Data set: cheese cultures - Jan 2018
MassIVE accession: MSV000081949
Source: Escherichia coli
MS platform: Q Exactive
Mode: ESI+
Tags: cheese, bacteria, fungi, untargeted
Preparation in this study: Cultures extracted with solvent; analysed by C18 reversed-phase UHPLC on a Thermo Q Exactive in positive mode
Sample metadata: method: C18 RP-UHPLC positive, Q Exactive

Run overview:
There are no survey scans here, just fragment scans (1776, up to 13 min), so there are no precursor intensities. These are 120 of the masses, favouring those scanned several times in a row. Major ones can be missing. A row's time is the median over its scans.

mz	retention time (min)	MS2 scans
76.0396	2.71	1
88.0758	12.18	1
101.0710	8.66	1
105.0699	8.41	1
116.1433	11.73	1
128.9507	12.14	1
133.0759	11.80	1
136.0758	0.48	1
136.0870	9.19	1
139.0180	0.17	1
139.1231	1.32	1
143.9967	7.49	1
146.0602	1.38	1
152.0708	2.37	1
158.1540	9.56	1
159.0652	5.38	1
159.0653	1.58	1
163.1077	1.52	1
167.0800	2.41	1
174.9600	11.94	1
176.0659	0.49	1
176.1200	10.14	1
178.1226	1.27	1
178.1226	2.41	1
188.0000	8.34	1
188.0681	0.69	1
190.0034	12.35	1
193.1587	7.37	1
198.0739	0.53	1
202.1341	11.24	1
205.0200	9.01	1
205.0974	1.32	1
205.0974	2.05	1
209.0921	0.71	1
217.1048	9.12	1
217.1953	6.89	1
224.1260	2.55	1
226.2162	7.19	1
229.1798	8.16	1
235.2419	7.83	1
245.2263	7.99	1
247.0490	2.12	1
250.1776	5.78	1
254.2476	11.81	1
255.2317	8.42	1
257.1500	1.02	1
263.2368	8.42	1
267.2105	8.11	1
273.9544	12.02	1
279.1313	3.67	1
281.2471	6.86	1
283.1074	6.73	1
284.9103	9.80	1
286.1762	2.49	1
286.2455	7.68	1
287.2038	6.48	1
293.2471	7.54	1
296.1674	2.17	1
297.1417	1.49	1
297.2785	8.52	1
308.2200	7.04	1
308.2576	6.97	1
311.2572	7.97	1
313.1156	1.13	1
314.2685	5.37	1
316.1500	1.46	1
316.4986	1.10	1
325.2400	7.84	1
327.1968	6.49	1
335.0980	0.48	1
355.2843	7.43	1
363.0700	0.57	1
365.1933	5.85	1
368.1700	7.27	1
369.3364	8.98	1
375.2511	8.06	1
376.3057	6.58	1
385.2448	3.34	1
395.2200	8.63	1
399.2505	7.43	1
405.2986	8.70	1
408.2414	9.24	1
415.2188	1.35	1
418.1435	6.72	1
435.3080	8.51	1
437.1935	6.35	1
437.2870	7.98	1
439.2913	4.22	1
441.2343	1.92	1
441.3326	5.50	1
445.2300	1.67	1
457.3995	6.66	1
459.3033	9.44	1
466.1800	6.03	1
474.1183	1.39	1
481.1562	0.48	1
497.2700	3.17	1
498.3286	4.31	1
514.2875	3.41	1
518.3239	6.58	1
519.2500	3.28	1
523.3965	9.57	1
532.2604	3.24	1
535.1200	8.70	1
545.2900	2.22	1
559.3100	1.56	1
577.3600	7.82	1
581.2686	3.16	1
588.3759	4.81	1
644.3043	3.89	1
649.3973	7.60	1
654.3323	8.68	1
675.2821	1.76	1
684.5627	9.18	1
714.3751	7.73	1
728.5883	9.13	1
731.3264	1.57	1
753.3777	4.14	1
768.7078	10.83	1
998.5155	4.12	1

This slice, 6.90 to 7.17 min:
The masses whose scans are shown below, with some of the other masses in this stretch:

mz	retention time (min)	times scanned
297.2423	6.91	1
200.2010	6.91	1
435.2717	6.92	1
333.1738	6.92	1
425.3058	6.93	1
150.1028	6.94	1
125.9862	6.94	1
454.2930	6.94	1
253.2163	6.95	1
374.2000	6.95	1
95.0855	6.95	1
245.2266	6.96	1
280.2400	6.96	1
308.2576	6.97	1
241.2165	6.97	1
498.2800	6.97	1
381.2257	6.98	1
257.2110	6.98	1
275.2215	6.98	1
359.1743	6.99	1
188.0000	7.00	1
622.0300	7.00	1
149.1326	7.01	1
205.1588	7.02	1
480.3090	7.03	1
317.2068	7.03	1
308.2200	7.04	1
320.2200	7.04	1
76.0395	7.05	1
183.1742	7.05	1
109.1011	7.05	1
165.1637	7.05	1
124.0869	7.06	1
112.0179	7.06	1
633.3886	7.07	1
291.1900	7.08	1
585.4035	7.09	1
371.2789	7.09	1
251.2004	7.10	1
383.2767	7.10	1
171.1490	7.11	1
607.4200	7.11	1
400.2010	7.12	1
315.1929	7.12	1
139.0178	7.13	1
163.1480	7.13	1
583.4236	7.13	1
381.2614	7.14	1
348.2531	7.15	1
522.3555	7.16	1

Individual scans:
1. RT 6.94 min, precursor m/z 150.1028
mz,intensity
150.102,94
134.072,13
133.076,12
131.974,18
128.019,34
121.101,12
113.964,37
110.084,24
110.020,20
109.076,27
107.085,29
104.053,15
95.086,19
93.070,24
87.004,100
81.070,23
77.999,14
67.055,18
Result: The ion is C8H12N3+. A better scan would help confirm this.

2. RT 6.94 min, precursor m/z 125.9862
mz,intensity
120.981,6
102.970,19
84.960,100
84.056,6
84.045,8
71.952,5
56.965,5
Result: Probably not a sample metabolite as such: calcium adduct ion, CaC3H4NO2+. Confidence 0.65.

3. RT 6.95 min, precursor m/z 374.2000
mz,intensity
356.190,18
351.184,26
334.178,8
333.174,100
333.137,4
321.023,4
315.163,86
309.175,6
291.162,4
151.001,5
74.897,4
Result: Ranked ion formulas (unconfirmed): C18H32NO5S+, score 0.55. The first would be C18H31NO5S as [M+H]+. If C18H32NO5S+: fragment formulas: 356.190 C18H30NO4S+, 333.174 C16H29O5S+, 315.163 C16H27O4S+, 291.162 C14H27O4S+. Losses from the precursor: H2O to 356.190.

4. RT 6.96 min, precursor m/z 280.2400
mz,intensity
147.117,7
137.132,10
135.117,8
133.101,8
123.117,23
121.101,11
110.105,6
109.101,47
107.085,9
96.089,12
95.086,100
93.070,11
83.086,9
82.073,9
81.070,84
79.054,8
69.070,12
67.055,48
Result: Ion formula probably C16H35KN+. This ion alone may not settle the call.

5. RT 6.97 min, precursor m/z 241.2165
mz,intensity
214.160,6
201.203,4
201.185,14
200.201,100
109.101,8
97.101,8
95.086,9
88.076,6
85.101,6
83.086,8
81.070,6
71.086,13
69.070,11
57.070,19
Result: The ion is C15H29O2+. Some main peaks are unassigned, so the spectrum may be mixed.

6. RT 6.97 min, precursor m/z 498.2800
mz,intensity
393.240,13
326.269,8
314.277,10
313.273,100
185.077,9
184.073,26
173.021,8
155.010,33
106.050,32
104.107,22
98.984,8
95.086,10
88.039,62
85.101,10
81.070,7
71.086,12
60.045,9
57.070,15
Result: Tentatively the lipid LPS 16:0 (C22H44NO9P, [M+H]+). Confidence 0.61.
Peak assignments: 57.070: C4H9+; 60.045: C2H6NO+; 71.086: C5H11+; 81.070: C6H9+; 85.101: C6H13+; 88.039: C3H6NO2+; 95.086: C7H11+; 98.984: H4O4P+; 104.107: C5H14NO+; 106.050: C3H8NO3+; 155.010: C3H8O5P+; 173.021: C3H10O6P+; 184.073: C5H15NO4P+; 313.273: C19H37O3+; 326.269: C19H36NO3+; 393.240: C19H38O6P+

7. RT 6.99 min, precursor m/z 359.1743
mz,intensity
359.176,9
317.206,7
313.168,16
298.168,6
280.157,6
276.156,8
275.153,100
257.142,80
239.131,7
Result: Ranked ion formulas (unconfirmed): C15H27N4O4S+, score 0.20. Losses from the precursor: CH2O2 to 313.168.

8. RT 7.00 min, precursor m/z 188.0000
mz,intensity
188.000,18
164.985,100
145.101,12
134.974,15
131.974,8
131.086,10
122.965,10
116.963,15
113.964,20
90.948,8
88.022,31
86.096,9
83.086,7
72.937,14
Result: Reads as inorganic or metal-containing ion. Confidence 0.80.

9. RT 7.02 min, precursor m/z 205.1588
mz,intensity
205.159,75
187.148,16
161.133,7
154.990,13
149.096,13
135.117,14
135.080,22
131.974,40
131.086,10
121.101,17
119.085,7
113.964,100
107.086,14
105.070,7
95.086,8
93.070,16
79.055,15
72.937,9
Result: The ion is C14H21O+.

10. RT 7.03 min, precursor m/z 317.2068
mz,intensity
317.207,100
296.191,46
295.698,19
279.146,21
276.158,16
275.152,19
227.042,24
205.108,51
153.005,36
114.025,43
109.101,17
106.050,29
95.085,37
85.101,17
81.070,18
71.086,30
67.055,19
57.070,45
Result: Low-mass fragments fit 109.101 C8H13+, 106.050 C3H8NO3+, 95.085 C7H11+, 85.101 C6H13+, 81.070 C6H9+, 71.086 C5H11+, 67.055 C5H7+, 57.070 C4H9+.

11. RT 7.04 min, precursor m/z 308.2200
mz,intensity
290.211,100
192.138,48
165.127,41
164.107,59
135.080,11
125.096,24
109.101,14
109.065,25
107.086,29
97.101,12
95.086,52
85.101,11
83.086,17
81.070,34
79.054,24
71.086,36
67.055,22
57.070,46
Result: Ion formula probably C18H30NO3+. Confidence 0.76.
Peak assignments: 57.070: C4H9+; 67.055: C5H7+; 71.086: C5H11+; 79.054: C6H7+; 81.070: C6H9+; 83.086: C6H11+; 85.101: C6H13+; 95.086: C7H11+; 97.101: C7H13+; 107.086: C8H11+; 109.065: C7H9O+; 109.101: C8H13+; 125.096: C8H13O+; 135.080: C9H11O+; 164.107: C10H14NO+; 165.127: C11H17O+; 192.138: C12H18NO+; 290.211: C18H28NO2+ (loss of H2O)

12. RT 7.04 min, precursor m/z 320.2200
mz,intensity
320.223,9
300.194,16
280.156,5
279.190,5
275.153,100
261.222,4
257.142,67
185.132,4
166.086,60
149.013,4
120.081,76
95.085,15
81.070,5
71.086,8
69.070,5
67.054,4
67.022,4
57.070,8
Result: Low-mass fragments fit 120.081 C8H10N+, 95.085 C7H11+, 81.070 C6H9+, 71.086 C5H11+, 57.070 C4H9+.

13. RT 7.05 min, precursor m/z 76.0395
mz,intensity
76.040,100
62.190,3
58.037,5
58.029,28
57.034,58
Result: Likely formula C2H5NO2 ([M+H]+, ion C2H6NO2+).

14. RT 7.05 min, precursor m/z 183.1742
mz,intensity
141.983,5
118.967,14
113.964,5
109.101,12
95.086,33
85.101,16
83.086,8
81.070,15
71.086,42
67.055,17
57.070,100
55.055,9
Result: [M+H-H2O]+ of C12H24O2; probably Dodecanoic acid, CCCCCCCCCCCC(=O)O or a near isomer. Confidence 0.72. Class: Fatty Acyls.
Peak assignments: 55.055: C4H7+; 57.070: C4H9+; 67.055: C5H7+; 71.086: C5H11+; 81.070: C6H9+; 83.086: C6H11+; 85.101: C6H13+ (loss of C6H10O); 95.086: C7H11+ (loss of C5H12O); 109.101: C8H13+ (loss of C4H10O)

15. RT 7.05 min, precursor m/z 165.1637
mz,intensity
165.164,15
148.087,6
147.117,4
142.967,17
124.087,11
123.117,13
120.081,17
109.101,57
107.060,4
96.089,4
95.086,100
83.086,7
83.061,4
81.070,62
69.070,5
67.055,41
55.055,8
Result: Ranked ion formulas (unconfirmed): C12H21+, score 0.77. If C12H21+: assigned product ions: 123.117 C9H15+, 109.101 C8H13+, 95.086 C7H11+, 83.086 C6H11+, 81.070 C6H9+, 69.070 C5H9+, 67.055 C5H7+, 55.055 C4H7+. Losses from the precursor: C3H6 to 123.117, C4H8 to 109.101.

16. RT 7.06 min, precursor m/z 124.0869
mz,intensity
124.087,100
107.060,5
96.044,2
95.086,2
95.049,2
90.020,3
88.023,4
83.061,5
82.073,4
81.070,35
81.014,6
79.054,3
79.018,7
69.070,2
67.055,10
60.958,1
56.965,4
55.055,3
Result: Likely formula C6H9N3 ([M+H]+, ion C6H10N3+).

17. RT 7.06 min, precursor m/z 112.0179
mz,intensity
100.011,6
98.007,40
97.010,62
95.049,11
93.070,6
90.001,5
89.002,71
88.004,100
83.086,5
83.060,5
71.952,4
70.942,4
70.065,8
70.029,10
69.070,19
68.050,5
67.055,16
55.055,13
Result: No confident match or formula.

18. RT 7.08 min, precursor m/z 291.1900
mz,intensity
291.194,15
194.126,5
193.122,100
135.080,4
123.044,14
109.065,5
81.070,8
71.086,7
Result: Ranked ion formulas (unconfirmed): C13H27N2O5+, score 0.10. Low-mass fragments fit 81.070 C6H9+, 71.086 C5H11+.

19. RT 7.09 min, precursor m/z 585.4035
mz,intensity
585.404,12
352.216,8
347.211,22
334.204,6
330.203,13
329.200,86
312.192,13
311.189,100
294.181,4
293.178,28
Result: Ranked ion formulas (unconfirmed): C31H58N2O6P+, score 0.18.

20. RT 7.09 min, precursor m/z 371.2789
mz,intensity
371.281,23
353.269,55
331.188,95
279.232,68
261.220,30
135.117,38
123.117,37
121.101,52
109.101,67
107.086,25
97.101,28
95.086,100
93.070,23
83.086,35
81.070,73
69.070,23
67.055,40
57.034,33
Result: The ion is C21H39O5+. Confidence 0.99.
Peak assignments: 57.034: C3H5O+; 67.055: C5H7+; 69.070: C5H9+; 81.070: C6H9+; 83.086: C6H11+; 93.070: C7H9+; 95.086: C7H11+; 97.101: C7H13+; 107.086: C8H11+; 109.101: C8H13+; 121.101: C9H13+; 123.117: C9H15+; 135.117: C10H15+; 279.232: C18H31O2+ (loss of C3H8O3); 353.269: C21H37O4+ (loss of H2O); 371.281: C21H39O5+ (precursor)

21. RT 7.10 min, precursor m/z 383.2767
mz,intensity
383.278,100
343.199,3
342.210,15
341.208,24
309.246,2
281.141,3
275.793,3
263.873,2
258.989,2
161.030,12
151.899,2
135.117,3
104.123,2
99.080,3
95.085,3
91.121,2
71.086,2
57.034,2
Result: Low-mass fragments fit 135.117 C10H15+, 99.080 C6H11O+, 95.085 C7H11+, 71.086 C5H11+, 57.034 C3H5O+.

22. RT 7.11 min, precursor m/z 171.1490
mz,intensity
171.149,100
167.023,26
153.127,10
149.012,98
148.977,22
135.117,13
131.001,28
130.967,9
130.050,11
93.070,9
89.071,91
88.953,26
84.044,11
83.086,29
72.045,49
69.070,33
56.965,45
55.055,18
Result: Ion formula probably C9H19N2O+.

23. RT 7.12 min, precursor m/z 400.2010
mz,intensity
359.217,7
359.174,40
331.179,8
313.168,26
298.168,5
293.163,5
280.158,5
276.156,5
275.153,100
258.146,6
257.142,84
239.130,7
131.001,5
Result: No annotation.

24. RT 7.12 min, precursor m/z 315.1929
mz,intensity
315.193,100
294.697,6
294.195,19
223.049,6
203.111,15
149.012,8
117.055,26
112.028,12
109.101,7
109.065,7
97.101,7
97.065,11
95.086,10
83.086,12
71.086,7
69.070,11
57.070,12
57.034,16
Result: Ion formula probably C18H28NaO3+. This ion alone may not settle the call. Confidence 0.86.
Peak assignments: 57.034: C3H5O+; 57.070: C4H9+; 69.070: C5H9+; 71.086: C5H11+; 83.086: C6H11+; 95.086: C7H11+; 97.065: C6H9O+; 97.101: C7H13+; 109.065: C7H9O+; 109.101: C8H13+; 117.055: C5H9O3+; 315.193: C18H28NaO3+ (precursor)

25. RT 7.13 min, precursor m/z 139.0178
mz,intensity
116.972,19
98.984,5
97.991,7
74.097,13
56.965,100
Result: Reads as inorganic or metal-containing ion. Confidence 0.80.

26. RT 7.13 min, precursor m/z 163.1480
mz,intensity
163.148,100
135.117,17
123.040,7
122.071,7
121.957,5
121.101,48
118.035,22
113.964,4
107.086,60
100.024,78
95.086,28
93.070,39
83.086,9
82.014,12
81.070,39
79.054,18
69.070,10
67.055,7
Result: The ion is C12H19+. Confidence 0.98.
Peak assignments: 67.055: C5H7+ (loss of C7H12); 69.070: C5H9+ (loss of C7H10); 79.054: C6H7+ (loss of C6H12); 81.070: C6H9+ (loss of C6H10); 83.086: C6H11+ (loss of C6H8); 93.070: C7H9+ (loss of C5H10); 95.086: C7H11+ (loss of C5H8); 107.086: C8H11+ (loss of C4H8); 121.101: C9H13+ (loss of C3H6); 135.117: C10H15+ (loss of C2H4); 163.148: C12H19+ (precursor)

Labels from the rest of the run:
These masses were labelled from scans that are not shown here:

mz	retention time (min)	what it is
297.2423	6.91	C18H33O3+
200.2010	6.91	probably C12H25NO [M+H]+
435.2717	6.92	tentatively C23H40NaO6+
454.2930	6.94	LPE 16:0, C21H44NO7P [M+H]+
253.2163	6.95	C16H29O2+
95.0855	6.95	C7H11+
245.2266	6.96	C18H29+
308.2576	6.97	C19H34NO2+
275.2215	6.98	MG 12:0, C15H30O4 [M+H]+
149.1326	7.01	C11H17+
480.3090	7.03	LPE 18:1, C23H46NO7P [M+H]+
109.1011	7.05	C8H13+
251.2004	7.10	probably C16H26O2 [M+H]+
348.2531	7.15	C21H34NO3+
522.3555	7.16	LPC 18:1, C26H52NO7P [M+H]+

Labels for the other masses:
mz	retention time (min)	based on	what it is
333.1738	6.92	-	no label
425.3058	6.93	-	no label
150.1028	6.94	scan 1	probably C8H12N3+
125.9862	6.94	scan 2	probably a calcium adduct ion
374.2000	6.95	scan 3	no label
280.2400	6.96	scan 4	tentatively C16H35KN+
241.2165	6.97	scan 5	probably C15H29O2+ (the spectrum may be mixed)
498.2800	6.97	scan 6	tentatively LPS 16:0, C22H44NO9P [M+H]+
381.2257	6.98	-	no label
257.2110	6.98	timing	probably [M+H-H2O]+ of the molecule that gives 275.2215 (MG 12:0)
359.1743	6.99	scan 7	no label
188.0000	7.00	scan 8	probably an inorganic or metal-containing ion
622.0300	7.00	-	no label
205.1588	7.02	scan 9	probably C14H21O+
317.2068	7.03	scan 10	no label
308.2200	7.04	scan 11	tentatively C18H30NO3+
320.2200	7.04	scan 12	no label
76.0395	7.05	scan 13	probably C2H5NO2 [M+H]+
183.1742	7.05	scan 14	likely Dodecanoic acid or an isomer, C12H24O2 [M+H-H2O]+
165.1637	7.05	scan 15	no label
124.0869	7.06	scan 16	probably C6H9N3 [M+H]+
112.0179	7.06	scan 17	no label
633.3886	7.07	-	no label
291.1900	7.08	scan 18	no label
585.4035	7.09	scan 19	no label
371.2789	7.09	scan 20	C21H39O5+
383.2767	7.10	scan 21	no label
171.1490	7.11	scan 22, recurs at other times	tentatively C9H19N2O+ (perhaps background, or a peak's tail)
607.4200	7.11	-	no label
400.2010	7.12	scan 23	no label
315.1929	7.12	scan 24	tentatively C18H28NaO3+
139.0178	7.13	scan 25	probably an inorganic or metal-containing ion
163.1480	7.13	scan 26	C12H19+
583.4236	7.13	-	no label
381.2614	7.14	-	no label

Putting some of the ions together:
- At 6.98 min, 2 masses probably come from one molecule, MG 12:0 (C15H30O4): 275.2215 [M+H]+ and 257.2110 [M+H-H2O]+.